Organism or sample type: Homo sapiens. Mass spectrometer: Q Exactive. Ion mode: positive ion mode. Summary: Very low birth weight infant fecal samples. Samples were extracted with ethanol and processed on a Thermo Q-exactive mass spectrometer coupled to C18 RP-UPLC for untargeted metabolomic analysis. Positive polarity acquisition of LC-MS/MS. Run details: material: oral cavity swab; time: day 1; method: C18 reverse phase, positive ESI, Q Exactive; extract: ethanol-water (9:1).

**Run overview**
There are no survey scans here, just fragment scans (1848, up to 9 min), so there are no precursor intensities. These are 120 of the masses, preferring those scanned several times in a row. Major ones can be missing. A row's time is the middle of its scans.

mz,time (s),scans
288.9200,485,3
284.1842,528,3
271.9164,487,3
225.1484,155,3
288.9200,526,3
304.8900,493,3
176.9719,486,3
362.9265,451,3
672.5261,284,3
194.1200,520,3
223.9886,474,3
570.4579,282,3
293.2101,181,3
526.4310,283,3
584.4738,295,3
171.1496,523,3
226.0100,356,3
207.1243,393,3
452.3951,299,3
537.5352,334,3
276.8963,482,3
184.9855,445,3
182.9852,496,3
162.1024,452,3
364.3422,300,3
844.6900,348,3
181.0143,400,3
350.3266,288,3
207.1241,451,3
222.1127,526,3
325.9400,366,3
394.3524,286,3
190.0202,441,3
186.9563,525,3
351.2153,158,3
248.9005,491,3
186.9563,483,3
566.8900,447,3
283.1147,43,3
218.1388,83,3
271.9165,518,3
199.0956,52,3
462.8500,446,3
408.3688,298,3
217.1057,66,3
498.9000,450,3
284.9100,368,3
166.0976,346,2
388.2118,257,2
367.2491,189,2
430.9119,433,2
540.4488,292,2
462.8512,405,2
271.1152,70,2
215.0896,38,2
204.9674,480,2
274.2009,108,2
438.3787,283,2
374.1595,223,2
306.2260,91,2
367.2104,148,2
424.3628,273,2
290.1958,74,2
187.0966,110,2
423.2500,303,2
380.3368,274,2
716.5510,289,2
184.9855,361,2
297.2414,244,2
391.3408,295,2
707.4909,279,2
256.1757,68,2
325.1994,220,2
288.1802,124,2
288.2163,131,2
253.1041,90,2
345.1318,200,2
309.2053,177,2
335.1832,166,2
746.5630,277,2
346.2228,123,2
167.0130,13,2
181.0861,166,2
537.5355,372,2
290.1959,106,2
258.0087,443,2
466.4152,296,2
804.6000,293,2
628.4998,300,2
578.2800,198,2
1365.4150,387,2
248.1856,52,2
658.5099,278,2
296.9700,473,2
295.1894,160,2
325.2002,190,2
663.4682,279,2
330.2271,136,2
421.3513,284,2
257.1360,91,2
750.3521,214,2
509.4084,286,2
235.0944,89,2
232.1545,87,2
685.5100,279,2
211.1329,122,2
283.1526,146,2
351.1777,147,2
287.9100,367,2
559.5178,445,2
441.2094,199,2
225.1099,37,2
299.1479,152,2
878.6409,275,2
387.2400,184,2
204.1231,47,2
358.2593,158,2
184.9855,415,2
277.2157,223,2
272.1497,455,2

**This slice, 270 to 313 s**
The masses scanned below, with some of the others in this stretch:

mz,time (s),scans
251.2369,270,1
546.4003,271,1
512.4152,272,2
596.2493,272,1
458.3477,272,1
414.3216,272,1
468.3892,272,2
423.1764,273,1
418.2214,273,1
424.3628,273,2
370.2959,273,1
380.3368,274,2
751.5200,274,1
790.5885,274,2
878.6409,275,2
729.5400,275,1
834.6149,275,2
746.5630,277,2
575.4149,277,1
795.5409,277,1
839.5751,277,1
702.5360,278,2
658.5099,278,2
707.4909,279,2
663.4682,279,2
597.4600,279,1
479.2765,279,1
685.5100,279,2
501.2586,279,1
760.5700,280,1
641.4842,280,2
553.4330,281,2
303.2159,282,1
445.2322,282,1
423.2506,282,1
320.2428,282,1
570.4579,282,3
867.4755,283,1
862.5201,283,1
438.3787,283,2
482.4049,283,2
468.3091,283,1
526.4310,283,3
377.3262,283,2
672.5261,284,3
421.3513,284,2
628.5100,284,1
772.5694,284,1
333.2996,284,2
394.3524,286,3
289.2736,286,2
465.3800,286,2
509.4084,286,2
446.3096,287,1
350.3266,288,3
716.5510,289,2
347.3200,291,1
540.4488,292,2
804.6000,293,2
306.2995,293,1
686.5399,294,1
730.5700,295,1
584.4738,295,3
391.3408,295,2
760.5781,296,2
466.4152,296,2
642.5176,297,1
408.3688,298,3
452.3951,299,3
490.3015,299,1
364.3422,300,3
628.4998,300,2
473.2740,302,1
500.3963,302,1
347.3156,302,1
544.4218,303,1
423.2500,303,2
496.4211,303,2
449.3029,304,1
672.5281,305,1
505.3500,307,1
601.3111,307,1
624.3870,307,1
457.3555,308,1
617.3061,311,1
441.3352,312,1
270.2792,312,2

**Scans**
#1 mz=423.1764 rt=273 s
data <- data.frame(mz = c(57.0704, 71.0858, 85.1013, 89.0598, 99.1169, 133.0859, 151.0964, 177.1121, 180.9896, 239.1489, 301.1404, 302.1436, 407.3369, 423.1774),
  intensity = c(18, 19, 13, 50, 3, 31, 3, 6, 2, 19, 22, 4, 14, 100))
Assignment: Likely formula C23H28O6 ([M+Na]+, ion C23H28NaO6+). Likely class: Benzene and substituted derivatives. Another ion of the same compound would help confirm this.

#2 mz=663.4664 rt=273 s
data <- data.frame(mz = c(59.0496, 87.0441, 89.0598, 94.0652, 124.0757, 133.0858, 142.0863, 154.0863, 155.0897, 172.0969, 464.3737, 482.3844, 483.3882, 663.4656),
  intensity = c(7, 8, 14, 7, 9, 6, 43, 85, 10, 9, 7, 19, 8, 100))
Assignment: Composition C33H68NaO11+; not identified further. Another ion of the same compound would help confirm this.

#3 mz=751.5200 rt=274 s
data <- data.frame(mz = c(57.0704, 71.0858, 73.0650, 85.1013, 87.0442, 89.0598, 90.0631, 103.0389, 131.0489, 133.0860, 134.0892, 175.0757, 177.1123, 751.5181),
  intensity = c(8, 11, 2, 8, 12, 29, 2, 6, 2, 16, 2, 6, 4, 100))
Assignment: By mass alone: 89.0598 C4H9O2+, 87.0442 C4H7O2+, 85.1013 C6H13+, 71.0858 C5H11+, 57.0704 C4H9+. Tentative formulas, best first: C39H75O13+ 0.14.

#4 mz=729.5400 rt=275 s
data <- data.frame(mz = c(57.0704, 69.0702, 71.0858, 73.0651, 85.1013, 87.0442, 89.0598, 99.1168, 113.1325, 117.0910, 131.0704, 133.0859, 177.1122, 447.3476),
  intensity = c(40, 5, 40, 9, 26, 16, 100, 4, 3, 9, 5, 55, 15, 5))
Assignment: Peaks explained: 133.0859 C6H13O3+, 89.0598 C4H9O2+, 71.0858 C5H11+, 57.0704 C4H9+. Tentative composition C37H77O13+.
Ranked candidates for C37H76O13 [M+H]+:
CCCCCCCCCCCCCOCCOCCOCCOCCOCCOCCOCCOCCOCCOCCOCCOCCO 0.26
CCCCCCC(CCCCC)COCCOCCOCCOCCOCCOCCOCCOCCOCCOCCOCCOCCO 0.03
other 0.71

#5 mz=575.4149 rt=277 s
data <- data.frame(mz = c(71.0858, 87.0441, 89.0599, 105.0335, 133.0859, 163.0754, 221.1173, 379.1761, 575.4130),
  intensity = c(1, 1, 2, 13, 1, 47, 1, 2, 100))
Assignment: Likely formula C29H60O9 ([M+Na]+, ion C29H60NaO9+). Another ion of the same compound would help confirm this.

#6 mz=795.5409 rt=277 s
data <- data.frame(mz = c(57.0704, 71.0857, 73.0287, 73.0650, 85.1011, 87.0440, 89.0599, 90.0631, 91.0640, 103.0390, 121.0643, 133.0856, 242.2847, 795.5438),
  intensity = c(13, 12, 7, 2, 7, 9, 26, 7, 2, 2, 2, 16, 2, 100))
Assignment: Likely formula C39H80O14 ([M+Na]+, ion C39H80NaO14+). Another ion of the same compound would help confirm this.

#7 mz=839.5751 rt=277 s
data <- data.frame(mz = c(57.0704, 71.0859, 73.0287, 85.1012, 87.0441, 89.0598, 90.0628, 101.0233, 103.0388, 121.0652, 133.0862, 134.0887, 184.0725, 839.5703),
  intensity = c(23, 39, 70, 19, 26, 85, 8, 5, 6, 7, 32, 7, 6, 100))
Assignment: Tentative composition C41H84NaO15+. Another ion of the same compound would help confirm this.

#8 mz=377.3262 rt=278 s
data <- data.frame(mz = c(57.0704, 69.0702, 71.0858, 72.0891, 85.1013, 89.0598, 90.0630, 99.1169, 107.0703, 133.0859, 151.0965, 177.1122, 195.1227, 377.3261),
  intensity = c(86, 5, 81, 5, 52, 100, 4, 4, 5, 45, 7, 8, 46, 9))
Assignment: Likely formula C21H44O5 ([M+H]+, ion C21H45O5+).
Ranked candidates for C21H44O5 [M+H]+:
2-[2-[2-(2-tridecoxyethoxy)ethoxy]ethoxy]ethanol, CCCCCCCCCCCCCOCCOCCOCCOCCO 0.44
other 0.56

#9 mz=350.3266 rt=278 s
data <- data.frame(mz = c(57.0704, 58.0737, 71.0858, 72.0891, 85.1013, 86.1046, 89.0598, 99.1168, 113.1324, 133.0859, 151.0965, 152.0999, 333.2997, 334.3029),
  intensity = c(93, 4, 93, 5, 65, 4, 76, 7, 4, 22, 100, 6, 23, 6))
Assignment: Mass differences fit NH3 to 333.2997. Assigned product ions: 151.0965 C6H15O4+, 85.1013 C6H13+, 71.0858 C5H11+, 57.0704 C4H9+. [M+NH4]+ of C19H40O4; a weak lead is 2-[2-(2-tridecoxyethoxy)ethoxy]ethanol, CCCCCCCCCCCCCOCCOCCOCCO or something close to it.

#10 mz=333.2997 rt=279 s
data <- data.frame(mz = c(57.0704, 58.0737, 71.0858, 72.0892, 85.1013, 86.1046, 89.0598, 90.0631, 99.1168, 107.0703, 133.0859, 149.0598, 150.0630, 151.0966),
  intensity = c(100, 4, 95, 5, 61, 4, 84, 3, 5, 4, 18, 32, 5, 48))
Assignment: Appears at about the same time as scan 9, and together they fit one molecule, C19H40O4, as [M+NH4]+ there and [M+H]+ here. Fragment formulas: 151.0966 C6H15O4+, 107.0703 C4H11O3+, 99.1168 C7H15+, 85.1013 C6H13+, 71.0858 C5H11+, 57.0704 C4H9+. [M+H]+ of C19H40O4; a weak lead is 2-[2-(2-tridecoxyethoxy)ethoxy]ethanol, CCCCCCCCCCCCCOCCOCCOCCO or something close to it.

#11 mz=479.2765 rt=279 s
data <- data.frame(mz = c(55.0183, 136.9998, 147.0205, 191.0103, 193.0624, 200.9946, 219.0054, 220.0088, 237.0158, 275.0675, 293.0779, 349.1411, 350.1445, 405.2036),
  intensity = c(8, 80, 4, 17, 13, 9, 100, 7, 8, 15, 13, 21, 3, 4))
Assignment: By mass alone: 55.0183 C3H3O+. Tentative formulas, best first: C23H44O8P+ 0.49.

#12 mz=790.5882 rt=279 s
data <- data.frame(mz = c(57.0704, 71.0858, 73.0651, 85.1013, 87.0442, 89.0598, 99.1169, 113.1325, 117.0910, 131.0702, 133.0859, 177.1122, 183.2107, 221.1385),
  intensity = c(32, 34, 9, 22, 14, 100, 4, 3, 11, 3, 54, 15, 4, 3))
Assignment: Elutes with scan 6, and the two masses fit one molecule, C39H80O14, as [M+Na]+ there and [M+NH4]+ here. That would make the ion C39H84NO14+.
Ranked candidates for C39H80O14 [M+NH4]+:
CCCCCCCCCCCCCOCCOCCOCCOCCOCCOCCOCCOCCOCCOCCOCCOCCOCCO 0.26
CC(C)CCCCCCCCCCOCCOCCOCCOCCOCCOCCOCCOCCOCCOCCOCCOCCOCCO 0.05
other 0.69

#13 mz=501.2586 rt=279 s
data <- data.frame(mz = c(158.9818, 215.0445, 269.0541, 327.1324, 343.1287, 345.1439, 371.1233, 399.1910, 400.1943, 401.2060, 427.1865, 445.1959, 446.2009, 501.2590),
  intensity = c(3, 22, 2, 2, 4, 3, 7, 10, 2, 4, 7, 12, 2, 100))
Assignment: Mass differences fit C4H8 to 445.1959.

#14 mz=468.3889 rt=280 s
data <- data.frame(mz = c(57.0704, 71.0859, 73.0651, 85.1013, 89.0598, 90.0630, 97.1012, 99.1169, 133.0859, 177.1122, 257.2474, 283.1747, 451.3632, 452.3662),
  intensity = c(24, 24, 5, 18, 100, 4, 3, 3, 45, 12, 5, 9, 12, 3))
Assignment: Mass differences fit NH3 to 451.3632. Assigned ions: 451.3632 C24H51O7+, 85.1013 C6H13+, 71.0859 C5H11+, 57.0704 C4H9+. [M+NH4]+ of C24H50O7; a weak lead is Hexaethylene glycol monododecyl ether, CCCCCCCCCCCCOCCOCCOCCOCCOCCOCCO or something close to it.

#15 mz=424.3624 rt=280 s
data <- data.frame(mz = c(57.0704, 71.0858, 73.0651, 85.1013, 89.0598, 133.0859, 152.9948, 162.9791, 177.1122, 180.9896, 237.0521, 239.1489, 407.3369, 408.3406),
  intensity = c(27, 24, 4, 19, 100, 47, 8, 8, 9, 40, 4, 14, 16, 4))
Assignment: Mass differences fit NH3 to 407.3369. Fragments: 407.3369 C22H47O6+, 85.1013 C6H13+, 71.0858 C5H11+, 57.0704 C4H9+. [M+NH4]+ of C22H46O6; a weak lead is Laureth-5, CCCCCCCCCCCCOCCOCCOCCOCCOCCO or something close to it. Likely class: Organooxygen compounds.

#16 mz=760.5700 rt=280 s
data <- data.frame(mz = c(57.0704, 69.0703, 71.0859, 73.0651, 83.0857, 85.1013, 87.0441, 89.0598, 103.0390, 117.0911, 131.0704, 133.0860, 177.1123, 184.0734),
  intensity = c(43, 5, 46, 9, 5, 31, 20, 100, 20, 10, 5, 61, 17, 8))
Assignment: By mass alone: 103.0390 C4H7O3+, 89.0598 C4H9O2+, 85.1013 C6H13+, 71.0859 C5H11+, 57.0704 C4H9+.

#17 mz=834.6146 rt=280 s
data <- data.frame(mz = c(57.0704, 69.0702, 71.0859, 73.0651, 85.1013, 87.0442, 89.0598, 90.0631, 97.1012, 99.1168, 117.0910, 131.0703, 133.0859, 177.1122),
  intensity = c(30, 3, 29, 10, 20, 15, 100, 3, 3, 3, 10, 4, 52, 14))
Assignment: Likely formula C41H84O15 ([M+NH4]+, ion C41H88NO15+).
Ranked candidates for C41H84O15 [M+NH4]+:
CCCCCCCCCCCCCOCCOCCOCCOCCOCCOCCOCCOCCOCCOCCOCCOCCOCCOCCO 0.28
CC(C)CCCCCCCCCCOCCOCCOCCOCCOCCOCCOCCOCCOCCOCCOCCOCCOCCOCCO 0.06
other 0.66

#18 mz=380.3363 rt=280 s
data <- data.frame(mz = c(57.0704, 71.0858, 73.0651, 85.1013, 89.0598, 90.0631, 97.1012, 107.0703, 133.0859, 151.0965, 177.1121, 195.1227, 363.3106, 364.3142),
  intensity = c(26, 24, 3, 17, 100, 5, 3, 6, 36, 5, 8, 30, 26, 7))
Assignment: Mass differences fit NH3 to 363.3106. Likely 3,6,9,12-Tetraoxatetracosan-1-ol, CCCCCCCCCCCCOCCOCCOCCOCCO or a close isomer (C20H42O5, [M+NH4]+).

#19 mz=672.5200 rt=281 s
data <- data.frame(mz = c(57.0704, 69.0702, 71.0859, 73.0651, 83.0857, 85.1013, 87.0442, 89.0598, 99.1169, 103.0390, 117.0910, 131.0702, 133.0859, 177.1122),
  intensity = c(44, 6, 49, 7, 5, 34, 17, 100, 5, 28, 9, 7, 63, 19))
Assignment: Likely formula C34H70O11 ([M+NH4]+, ion C34H74NO11+). This scan alone may not settle the call.
Ranked candidates for C34H70O11 [M+NH4]+:
CCCCOC(C)COC(C)COC(C)COC(C)COC(C)COC(C)COC(C)COC(C)COC(C)COC(C)CO 0.13
CCCCOCC(C)OCC(C)OCC(C)OCC(C)OCC(C)OCC(C)OCC(C)OCC(C)OCC(C)OCC(C)O (in silico) 0.11
other 0.76

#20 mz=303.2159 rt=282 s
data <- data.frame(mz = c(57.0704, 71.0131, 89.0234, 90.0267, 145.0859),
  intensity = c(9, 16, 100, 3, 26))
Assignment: Fragments: 145.0859 C7H13O3+, 89.0234 C3H5O3+, 71.0131 C3H3O2+, 57.0704 C4H9+. [M+H]+ of C16H30O5; best candidate, uncertain: dibutyl 2-butoxybutanedioate, CCCCOC(=O)CC(OCCCC)C(=O)OCCCC.
Ranked candidates for C16H30O5 [M+H]+:
dibutyl 2-butoxybutanedioate, CCCCOC(=O)CC(OCCCC)C(=O)OCCCC 0.60
bis(2-methylpropyl) 2-(2-methylpropoxy)butanedioate, CC(C)COC(=O)CC(OCC(C)C)C(=O)OCC(C)C 0.09
other 0.31

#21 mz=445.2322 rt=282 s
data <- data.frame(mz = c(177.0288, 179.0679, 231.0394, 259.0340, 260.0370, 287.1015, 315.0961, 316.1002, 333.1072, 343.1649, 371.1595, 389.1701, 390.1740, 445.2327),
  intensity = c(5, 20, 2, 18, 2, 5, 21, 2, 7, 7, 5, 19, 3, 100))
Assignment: Mass differences fit C4H8 to 389.1701. [M+Na]+ of C20H39O7P; best candidate, uncertain: dibutyl 2-dibutoxyphosphorylbutanedioate, CCCCOC(=O)CC(C(=O)OCCCC)P(=O)(OCCCC)OCCCC. Likely class: Organic phosphonic acids and derivatives.
Ranked candidates for C20H39O7P [M+Na]+:
dibutyl 2-dibutoxyphosphorylbutanedioate, CCCCOC(=O)CC(C(=O)OCCCC)P(=O)(OCCCC)OCCCC 0.54
CC(C)COC(=O)CC(C(=O)OCC(C)C)P(=O)(OCC(C)C)OCC(C)C (in silico) 0.06
other 0.40

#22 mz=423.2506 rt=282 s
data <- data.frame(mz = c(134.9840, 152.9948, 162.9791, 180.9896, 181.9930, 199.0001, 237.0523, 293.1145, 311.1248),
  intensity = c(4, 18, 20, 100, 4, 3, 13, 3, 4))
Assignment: Elutes with scan 21, and together they fit one molecule, C20H39O7P, as [M+Na]+ there and [M+H]+ here. [M+H]+ of C20H39O7P; best candidate, uncertain: dibutyl 2-dibutoxyphosphorylbutanedioate, CCCCOC(=O)CC(C(=O)OCCCC)P(=O)(OCCCC)OCCCC.
Ranked candidates for C20H39O7P [M+H]+:
dibutyl 2-dibutoxyphosphorylbutanedioate, CCCCOC(=O)CC(C(=O)OCCCC)P(=O)(OCCCC)OCCCC 0.63
other 0.37

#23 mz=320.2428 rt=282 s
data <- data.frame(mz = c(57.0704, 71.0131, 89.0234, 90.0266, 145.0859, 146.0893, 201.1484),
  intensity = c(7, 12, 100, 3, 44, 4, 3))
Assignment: Appears at about the same time as scan 20, and the two masses fit one molecule, C16H30O5, as [M+H]+ there and [M+NH4]+ here. [M+NH4]+ of C16H30O5; best candidate, uncertain: dibutyl 2-butoxybutanedioate, CCCCOC(=O)CC(OCCCC)C(=O)OCCCC.
Ranked candidates for C16H30O5 [M+NH4]+:
dibutyl 2-butoxybutanedioate, CCCCOC(=O)CC(OCCCC)C(=O)OCCCC 0.55
bis(2-methylpropyl) 2-(2-methylpropoxy)butanedioate, CC(C)COC(=O)CC(OCC(C)C)C(=O)OCC(C)C 0.15
bis(2-methylpropyl) 2-butoxybutanedioate, CCCCOC(CC(=O)OCC(C)C)C(=O)OCC(C)C 0.04
other 0.26

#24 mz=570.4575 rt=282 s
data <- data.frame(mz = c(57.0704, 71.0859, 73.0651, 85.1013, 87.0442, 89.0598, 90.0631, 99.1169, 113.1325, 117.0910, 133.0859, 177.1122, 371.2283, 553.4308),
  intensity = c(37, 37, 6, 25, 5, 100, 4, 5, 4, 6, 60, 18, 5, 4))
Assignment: [M+NH4]+ of C29H60O9; a weak lead is CCCCCCCCCCCCCOCCOCCOCCOCCOCCOCCOCCOCCO or something close to it.
Ranked candidates for C29H60O9 [M+NH4]+:
CCCCCCCCCCCCCOCCOCCOCCOCCOCCOCCOCCOCCO 0.41
CC(C)CCCCCCCCCCOCCOCCOCCOCCOCCOCCOCCOCCO 0.10
other 0.49

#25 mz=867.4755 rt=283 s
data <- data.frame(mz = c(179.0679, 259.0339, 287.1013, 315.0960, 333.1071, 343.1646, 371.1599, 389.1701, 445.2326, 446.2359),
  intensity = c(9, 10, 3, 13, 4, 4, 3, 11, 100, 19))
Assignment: Elutes with scan 21, and the two masses fit one molecule, C20H39O7P, as [M+Na]+ there and [2M+Na]+ here. The ion is then C40H78NaO14P2+.

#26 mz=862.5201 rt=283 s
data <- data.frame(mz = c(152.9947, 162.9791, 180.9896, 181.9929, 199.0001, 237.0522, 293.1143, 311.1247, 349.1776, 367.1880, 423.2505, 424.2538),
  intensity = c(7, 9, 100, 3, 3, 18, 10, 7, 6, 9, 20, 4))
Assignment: Tentative composition C40H82NO14P2+. Another ion of the same compound would help confirm this.

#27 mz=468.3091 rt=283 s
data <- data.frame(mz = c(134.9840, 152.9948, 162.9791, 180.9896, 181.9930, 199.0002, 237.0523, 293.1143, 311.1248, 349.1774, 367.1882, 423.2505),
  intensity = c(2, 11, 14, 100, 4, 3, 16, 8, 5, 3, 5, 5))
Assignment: Likely formula C22H43O7P ([M+NH4]+, ion C22H47NO7P+).

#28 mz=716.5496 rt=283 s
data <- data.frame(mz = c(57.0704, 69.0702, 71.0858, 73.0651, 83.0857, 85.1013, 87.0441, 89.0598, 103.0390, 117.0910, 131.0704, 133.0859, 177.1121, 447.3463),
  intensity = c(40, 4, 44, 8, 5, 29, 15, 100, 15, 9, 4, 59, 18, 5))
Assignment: Peaks explained: 133.0859 C6H13O3+, 89.0598 C4H9O2+. [M+NH4]+ of C36H74O12; a weak lead is CCCCCCCCCCCCCCOCCOCCOCCOCCOCCOCCOCCOCCOCCOCCOCCO or something close to it.

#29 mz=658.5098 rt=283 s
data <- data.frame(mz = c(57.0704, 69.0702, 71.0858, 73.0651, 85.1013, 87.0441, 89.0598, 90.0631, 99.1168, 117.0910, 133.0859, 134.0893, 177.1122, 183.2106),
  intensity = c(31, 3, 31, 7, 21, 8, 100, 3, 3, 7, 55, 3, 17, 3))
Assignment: [M+NH4]+ of C33H68O11; a weak lead is C13-Alcohol-10-ethoxylate, CCCCCCCCCCCCCOCCOCCOCCOCCOCCOCCOCCOCCOCCOCCO or something close to it.
Ranked candidates for C33H68O11 [M+NH4]+:
C13-Alcohol-10-ethoxylate, CCCCCCCCCCCCCOCCOCCOCCOCCOCCOCCOCCOCCOCCOCCO 0.38
CC(C)CCCCCCCCCCOCCOCCOCCOCCOCCOCCOCCOCCOCCOCCO 0.04
other 0.58

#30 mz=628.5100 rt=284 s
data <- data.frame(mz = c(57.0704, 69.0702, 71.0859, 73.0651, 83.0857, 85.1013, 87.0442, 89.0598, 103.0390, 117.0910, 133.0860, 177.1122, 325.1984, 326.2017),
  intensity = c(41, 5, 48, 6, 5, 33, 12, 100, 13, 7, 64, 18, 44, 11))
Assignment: By mass alone: 103.0390 C4H7O3+, 89.0598 C4H9O2+, 85.1013 C6H13+, 71.0859 C5H11+, 57.0704 C4H9+.

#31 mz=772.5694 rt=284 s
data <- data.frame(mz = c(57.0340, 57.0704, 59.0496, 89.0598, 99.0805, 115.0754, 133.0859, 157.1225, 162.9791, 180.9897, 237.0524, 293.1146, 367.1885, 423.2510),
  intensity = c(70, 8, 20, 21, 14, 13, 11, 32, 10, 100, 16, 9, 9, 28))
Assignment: By mass alone: 89.0598 C4H9O2+, 59.0496 C3H7O+, 57.0704 C4H9+, 57.0340 C3H5O+.

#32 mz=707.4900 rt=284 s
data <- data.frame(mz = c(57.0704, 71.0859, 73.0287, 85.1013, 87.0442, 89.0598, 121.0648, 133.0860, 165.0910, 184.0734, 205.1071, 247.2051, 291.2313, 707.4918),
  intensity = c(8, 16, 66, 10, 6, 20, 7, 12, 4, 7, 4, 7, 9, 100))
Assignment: Tentative composition C35H72NaO12+. Another ion of the same compound would help confirm this.

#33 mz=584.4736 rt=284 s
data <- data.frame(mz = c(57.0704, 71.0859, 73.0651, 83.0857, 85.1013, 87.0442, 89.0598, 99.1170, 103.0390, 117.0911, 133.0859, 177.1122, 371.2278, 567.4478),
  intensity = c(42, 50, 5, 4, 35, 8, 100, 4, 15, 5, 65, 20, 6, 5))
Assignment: [M+NH4]+ of C30H62O9; a weak lead is CCCCCCCCCCCCCCOCCOCCOCCOCCOCCOCCOCCOCCO or something close to it.

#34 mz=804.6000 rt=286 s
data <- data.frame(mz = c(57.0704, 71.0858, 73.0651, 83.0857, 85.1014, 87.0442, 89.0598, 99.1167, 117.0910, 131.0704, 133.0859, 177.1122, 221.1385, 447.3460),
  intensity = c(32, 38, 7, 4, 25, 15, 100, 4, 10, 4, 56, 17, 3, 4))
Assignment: Assigned product ions: 133.0859 C6H13O3+, 89.0598 C4H9O2+, 71.0858 C5H11+, 57.0704 C4H9+. [M+NH4]+ of C40H82O14; a weak lead is CCCCCCCCCCCCCCOCCOCCOCCOCCOCCOCCOCCOCCOCCOCCOCCOCCOCCO or something close to it.

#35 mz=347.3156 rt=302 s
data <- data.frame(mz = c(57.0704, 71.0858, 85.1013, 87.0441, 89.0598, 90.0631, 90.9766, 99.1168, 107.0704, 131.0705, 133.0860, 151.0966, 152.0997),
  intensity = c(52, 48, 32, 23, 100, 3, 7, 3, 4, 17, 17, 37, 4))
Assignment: [M+H]+ of C20H42O4; a weak lead is 2-[2-(2-tetradecoxyethoxy)ethoxy]ethanol, CCCCCCCCCCCCCCOCCOCCOCCO or something close to it.

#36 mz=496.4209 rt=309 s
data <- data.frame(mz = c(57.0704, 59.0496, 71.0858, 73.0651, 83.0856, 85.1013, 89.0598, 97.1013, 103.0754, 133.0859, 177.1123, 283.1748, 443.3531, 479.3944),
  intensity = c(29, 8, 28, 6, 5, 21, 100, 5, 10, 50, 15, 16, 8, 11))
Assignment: Mass differences fit NH3 to 479.3944. [M+NH4]+ of C26H54O7; a weak lead is 3,6,9,12,15,18-Hexaoxadotriacontan-1-ol, CCCCCCCCCCCCCCOCCOCCOCCOCCOCCOCCO or something close to it. Likely class: Organooxygen compounds.

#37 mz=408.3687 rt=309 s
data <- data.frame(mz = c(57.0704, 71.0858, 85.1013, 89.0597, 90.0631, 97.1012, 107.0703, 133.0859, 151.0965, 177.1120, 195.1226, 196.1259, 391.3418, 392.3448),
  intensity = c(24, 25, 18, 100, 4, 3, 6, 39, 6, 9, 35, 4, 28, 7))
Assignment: Mass differences fit NH3 to 391.3418. Fragment formulas: 391.3418 C22H47O5+, 195.1226 C8H19O5+, 151.0965 C6H15O4+, 85.1013 C6H13+, 71.0858 C5H11+, 57.0704 C4H9+. [M+NH4]+ of C22H46O5; a weak lead is 2-[2-[2-(2-tetradecoxyethoxy)ethoxy]ethoxy]ethanol, CCCCCCCCCCCCCCOCCOCCOCCOCCO or something close to it.

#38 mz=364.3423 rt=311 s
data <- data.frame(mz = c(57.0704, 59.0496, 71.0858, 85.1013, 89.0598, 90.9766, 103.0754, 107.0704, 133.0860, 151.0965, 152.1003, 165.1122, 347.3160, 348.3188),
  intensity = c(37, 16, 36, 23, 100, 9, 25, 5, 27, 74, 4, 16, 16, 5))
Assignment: Elutes with scan 35, and the two masses fit one molecule, C20H42O4, as [M+H]+ there and [M+NH4]+ here. Mass differences fit NH3 to 347.3160. [M+NH4]+ of C20H42O4; a weak lead is 2-[2-(2-tetradecoxyethoxy)ethoxy]ethanol, CCCCCCCCCCCCCCOCCOCCOCCO or something close to it.

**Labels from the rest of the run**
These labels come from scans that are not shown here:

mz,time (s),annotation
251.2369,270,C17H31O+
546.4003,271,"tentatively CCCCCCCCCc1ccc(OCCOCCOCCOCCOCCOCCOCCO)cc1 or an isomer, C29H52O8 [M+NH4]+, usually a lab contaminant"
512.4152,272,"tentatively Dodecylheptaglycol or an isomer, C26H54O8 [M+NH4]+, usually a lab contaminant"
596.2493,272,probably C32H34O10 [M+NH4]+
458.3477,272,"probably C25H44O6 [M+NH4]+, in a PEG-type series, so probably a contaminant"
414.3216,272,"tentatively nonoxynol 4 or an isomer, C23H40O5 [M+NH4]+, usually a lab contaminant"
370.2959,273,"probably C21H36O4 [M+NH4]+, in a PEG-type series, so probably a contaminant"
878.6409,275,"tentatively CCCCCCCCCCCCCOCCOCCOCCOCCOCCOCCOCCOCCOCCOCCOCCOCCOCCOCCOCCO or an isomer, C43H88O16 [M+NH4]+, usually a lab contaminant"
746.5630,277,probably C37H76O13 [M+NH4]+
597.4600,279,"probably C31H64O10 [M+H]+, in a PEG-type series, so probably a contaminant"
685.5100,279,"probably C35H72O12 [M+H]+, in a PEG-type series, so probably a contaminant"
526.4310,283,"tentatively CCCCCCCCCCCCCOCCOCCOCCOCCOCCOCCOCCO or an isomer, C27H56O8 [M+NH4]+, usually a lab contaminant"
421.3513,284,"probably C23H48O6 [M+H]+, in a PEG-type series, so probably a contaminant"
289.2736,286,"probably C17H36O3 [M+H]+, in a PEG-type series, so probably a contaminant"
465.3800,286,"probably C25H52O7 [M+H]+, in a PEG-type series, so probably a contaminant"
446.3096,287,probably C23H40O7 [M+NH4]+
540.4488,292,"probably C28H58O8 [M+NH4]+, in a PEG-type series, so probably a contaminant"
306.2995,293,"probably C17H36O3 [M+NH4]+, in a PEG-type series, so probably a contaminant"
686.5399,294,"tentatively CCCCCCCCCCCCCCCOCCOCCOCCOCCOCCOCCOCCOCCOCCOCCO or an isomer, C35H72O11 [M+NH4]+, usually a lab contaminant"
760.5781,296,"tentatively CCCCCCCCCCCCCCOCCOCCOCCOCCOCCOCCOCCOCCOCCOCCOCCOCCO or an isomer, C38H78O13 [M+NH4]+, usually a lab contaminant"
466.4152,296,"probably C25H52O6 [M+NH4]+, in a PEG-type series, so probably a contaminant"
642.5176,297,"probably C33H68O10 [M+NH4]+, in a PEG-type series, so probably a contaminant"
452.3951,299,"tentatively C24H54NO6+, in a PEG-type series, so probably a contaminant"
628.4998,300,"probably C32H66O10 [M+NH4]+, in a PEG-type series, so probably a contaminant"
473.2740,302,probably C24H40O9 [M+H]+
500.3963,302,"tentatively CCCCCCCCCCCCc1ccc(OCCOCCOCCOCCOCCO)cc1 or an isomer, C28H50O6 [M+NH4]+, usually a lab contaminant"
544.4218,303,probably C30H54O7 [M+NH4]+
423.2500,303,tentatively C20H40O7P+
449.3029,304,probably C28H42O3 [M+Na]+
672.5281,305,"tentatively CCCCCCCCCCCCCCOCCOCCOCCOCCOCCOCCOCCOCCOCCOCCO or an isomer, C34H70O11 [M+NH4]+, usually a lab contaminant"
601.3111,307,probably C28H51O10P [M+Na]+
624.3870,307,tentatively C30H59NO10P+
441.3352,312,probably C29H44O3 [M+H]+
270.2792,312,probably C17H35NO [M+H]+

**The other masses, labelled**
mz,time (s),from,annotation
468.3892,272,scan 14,"tentatively Hexaethylene glycol monododecyl ether or an isomer, C24H50O7 [M+NH4]+, usually a lab contaminant"
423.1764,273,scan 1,probably C23H28O6 [M+Na]+
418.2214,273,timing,probably [M+NH4]+ of the molecule that gives 423.1764 (C23H28O6)
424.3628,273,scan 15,"tentatively Laureth-5 or an isomer, C22H46O6 [M+NH4]+, usually a lab contaminant"
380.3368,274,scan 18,"likely 3,6,9,12-Tetraoxatetracosan-1-ol or an isomer, C20H42O5 [M+NH4]+, usually a lab contaminant"
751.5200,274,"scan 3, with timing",probably [M+Na]+ of the molecule that gives 746.5630 (C37H76O13)
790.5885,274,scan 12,probably C39H80O14 [M+NH4]+
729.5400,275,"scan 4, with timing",probably [M+H]+ of the molecule that gives 746.5630 (C37H76O13)
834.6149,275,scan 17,probably C41H84O15 [M+NH4]+
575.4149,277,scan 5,probably C29H60O9 [M+Na]+
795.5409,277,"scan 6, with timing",probably [M+Na]+ of the molecule that gives 790.5885 (C39H80O14)
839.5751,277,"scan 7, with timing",probably [M+Na]+ of the molecule that gives 834.6149 (C41H84O15)
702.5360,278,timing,"probably [M+NH4]+ of the molecule that gives 685.5100 (C35H72O12), in a PEG-type series, so probably a contaminant"
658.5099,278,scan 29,"tentatively C13-Alcohol-10-ethoxylate or an isomer, C33H68O11 [M+NH4]+, usually a lab contaminant"
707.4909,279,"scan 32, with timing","probably [M+Na]+ of the molecule that gives 685.5100 (C35H72O12), in a PEG-type series, so probably a contaminant"
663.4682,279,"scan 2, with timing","probably [M+Na]+ of the molecule that gives 658.5099 (tentatively C13-Alcohol-10-ethoxylate or an isomer), usually a lab contaminant"
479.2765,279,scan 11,unknown
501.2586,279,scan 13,unknown
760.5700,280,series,"probably an ethoxylated polymer, one of a series 44.026 Da apart in neutral mass"
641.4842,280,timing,"probably [M+H]+ of the molecule that gives 658.5099 (tentatively C13-Alcohol-10-ethoxylate or an isomer), usually a lab contaminant"
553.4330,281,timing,"probably [M+H]+ of the molecule that gives 570.4579 (tentatively CCCCCCCCCCCCCOCCOCCOCCOCCOCCOCCOCCOCCO or an isomer), usually a lab contaminant"
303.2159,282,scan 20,"tentatively dibutyl 2-butoxybutanedioate, C16H30O5 [M+H]+, usually a lab contaminant"
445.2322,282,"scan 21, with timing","probably [M+Na]+ of the molecule that gives 423.2506 (tentatively dibutyl 2-dibutoxyphosphorylbutanedioate), usually a lab contaminant"
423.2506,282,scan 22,"tentatively dibutyl 2-dibutoxyphosphorylbutanedioate, C20H39O7P [M+H]+, usually a lab contaminant"
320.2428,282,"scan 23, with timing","probably [M+NH4]+ of the molecule that gives 303.2159 (tentatively dibutyl 2-butoxybutanedioate), usually a lab contaminant"
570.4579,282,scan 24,"tentatively CCCCCCCCCCCCCOCCOCCOCCOCCOCCOCCOCCOCCO or an isomer, C29H60O9 [M+NH4]+, usually a lab contaminant"
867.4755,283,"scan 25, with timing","probably [2M+Na]+ of the molecule that gives 423.2506 (tentatively dibutyl 2-dibutoxyphosphorylbutanedioate), usually a lab contaminant"
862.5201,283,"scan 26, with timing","probably [2M+NH4]+ of the molecule that gives 423.2506 (tentatively dibutyl 2-dibutoxyphosphorylbutanedioate), usually a lab contaminant"
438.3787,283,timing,"probably [M+NH4]+ of the molecule that gives 421.3513 (C23H48O6), in a PEG-type series, so probably a contaminant"
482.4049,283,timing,"probably [M+NH4]+ of the molecule that gives 465.3800 (C25H52O7), in a PEG-type series, so probably a contaminant"
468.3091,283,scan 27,probably C22H43O7P [M+NH4]+
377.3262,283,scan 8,"probably C21H44O5 [M+H]+, in a PEG-type series, so probably a contaminant"
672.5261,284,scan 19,"probably C34H70O11 [M+NH4]+, in a PEG-type series, so probably a contaminant"
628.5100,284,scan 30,unknown
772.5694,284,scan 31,unknown
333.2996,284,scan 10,"tentatively 2-[2-(2-tridecoxyethoxy)ethoxy]ethanol or an isomer, C19H40O4 [M+H]+, usually a lab contaminant"
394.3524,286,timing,"probably [M+NH4]+ of the molecule that gives 377.3262 (C21H44O5), in a PEG-type series, so probably a contaminant"
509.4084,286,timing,"probably [M+H]+ of the molecule that gives 526.4310 (tentatively CCCCCCCCCCCCCOCCOCCOCCOCCOCCOCCOCCO or an isomer), usually a lab contaminant"
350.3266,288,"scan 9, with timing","probably [M+NH4]+ of the molecule that gives 333.2996 (tentatively 2-[2-(2-tridecoxyethoxy)ethoxy]ethanol or an isomer), usually a lab contaminant"
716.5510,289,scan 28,"tentatively CCCCCCCCCCCCCCOCCOCCOCCOCCOCCOCCOCCOCCOCCOCCOCCO or an isomer, C36H74O12 [M+NH4]+, usually a lab contaminant"
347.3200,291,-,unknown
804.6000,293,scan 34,"tentatively CCCCCCCCCCCCCCOCCOCCOCCOCCOCCOCCOCCOCCOCCOCCOCCOCCOCCO or an isomer, C40H82O14 [M+NH4]+, usually a lab contaminant"
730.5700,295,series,"probably an ethoxylated polymer, one of a series 44.026 Da apart in neutral mass"
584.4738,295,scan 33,"tentatively CCCCCCCCCCCCCCOCCOCCOCCOCCOCCOCCOCCOCCO or an isomer, C30H62O9 [M+NH4]+, usually a lab contaminant"
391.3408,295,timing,"probably [M+H]+ of the molecule that gives 408.3688 (C22H46O5), usually a lab contaminant"
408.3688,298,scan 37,"tentatively 2-[2-[2-(2-tetradecoxyethoxy)ethoxy]ethoxy]ethanol or an isomer, C22H46O5 [M+NH4]+, usually a lab contaminant"
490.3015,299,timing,probably [M+NH4]+ of the molecule that gives 473.2740 (C24H40O9)
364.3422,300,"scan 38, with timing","probably [M+NH4]+ of the molecule that gives 347.3156 (tentatively 2-[2-(2-tetradecoxyethoxy)ethoxy]ethanol or an isomer), usually a lab contaminant"
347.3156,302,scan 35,"tentatively 2-[2-(2-tetradecoxyethoxy)ethoxy]ethanol or an isomer, C20H42O4 [M+H]+, usually a lab contaminant"
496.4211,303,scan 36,"tentatively 3,6,9,12,15,18-Hexaoxadotriacontan-1-ol or an isomer, C26H54O7 [M+NH4]+, usually a lab contaminant"
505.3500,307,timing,"probably [M+Na]+ of the molecule that gives 500.3963 (tentatively CCCCCCCCCCCCc1ccc(OCCOCCOCCOCCOCCO)cc1 or an isomer), usually a lab contaminant"
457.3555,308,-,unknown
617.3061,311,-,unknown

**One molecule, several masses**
- At 273 s, 2 masses probably come from one molecule, C23H28O6: 423.1764 [M+Na]+ and 418.2214 [M+NH4]+.
- At 274 s, 2 masses probably come from one molecule, C39H80O14: 790.5885 [M+NH4]+ and 795.5409 [M+Na]+.
- At 275 s, 2 masses probably come from one molecule, C41H84O15: 834.6149 [M+NH4]+ and 839.5751 [M+Na]+.
- At 277 s, 3 masses probably come from one molecule, C37H76O13: 746.5630 [M+NH4]+, 729.5400 [M+H]+ and 751.5200 [M+Na]+.
- At 278 s, 3 masses probably come from one molecule, tentatively C13-Alcohol-10-ethoxylate or an isomer (C33H68O11), usually a lab contaminant: 658.5099 [M+NH4]+, 641.4842 [M+H]+ and 663.4682 [M+Na]+.
- At 279 s, 3 masses probably come from one molecule, C35H72O12, in a PEG-type series, so probably a contaminant: 685.5100 [M+H]+, 707.4909 [M+Na]+ and 702.5360 [M+NH4]+.
- At 282 s, 2 masses probably come from one molecule, tentatively dibutyl 2-butoxybutanedioate (C16H30O5), usually a lab contaminant: 303.2159 [M+H]+ and 320.2428 [M+NH4]+.
- At 282 s, 4 masses probably come from one molecule, tentatively dibutyl 2-dibutoxyphosphorylbutanedioate (C20H39O7P), usually a lab contaminant: 423.2506 [M+H]+, 445.2322 [M+Na]+, 867.4755 [2M+Na]+ and 862.5201 [2M+NH4]+.
- At 282 s, 2 masses probably come from one molecule, tentatively CCCCCCCCCCCCCOCCOCCOCCOCCOCCOCCOCCOCCO or an isomer (C29H60O9), usually a lab contaminant: 570.4579 [M+NH4]+ and 553.4330 [M+H]+.
- At 283 s, 2 masses probably come from one molecule, tentatively CCCCCCCCCCCCCOCCOCCOCCOCCOCCOCCOCCO or an isomer (C27H56O8), usually a lab contaminant: 526.4310 [M+NH4]+ and 509.4084 [M+H]+.
- At 283 s, 2 masses probably come from one molecule, C21H44O5, in a PEG-type series, so probably a contaminant: 377.3262 [M+H]+ and 394.3524 [M+NH4]+.
- At 284 s, 2 masses probably come from one molecule, C23H48O6, in a PEG-type series, so probably a contaminant: 421.3513 [M+H]+ and 438.3787 [M+NH4]+.
- At 284 s, 2 masses probably come from one molecule, tentatively 2-[2-(2-tridecoxyethoxy)ethoxy]ethanol or an isomer (C19H40O4), usually a lab contaminant: 333.2996 [M+H]+ and 350.3266 [M+NH4]+.
- At 286 s, 2 masses probably come from one molecule, C25H52O7, in a PEG-type series, so probably a contaminant: 465.3800 [M+H]+ and 482.4049 [M+NH4]+.
- At 298 s, 2 masses probably come from one molecule, tentatively 2-[2-[2-(2-tetradecoxyethoxy)ethoxy]ethoxy]ethanol or an isomer (C22H46O5), usually a lab contaminant: 408.3688 [M+NH4]+ and 391.3408 [M+H]+.
- At 302 s, 2 masses probably come from one molecule, C24H40O9: 473.2740 [M+H]+ and 490.3015 [M+NH4]+.
- At 302 s, 2 masses probably come from one molecule, tentatively CCCCCCCCCCCCc1ccc(OCCOCCOCCOCCOCCO)cc1 or an isomer (C28H50O6), usually a lab contaminant: 500.3963 [M+NH4]+ and 505.3500 [M+Na]+.
- At 302 s, 2 masses probably come from one molecule, tentatively 2-[2-(2-tetradecoxyethoxy)ethoxy]ethanol or an isomer (C20H42O4), usually a lab contaminant: 347.3156 [M+H]+ and 364.3422 [M+NH4]+.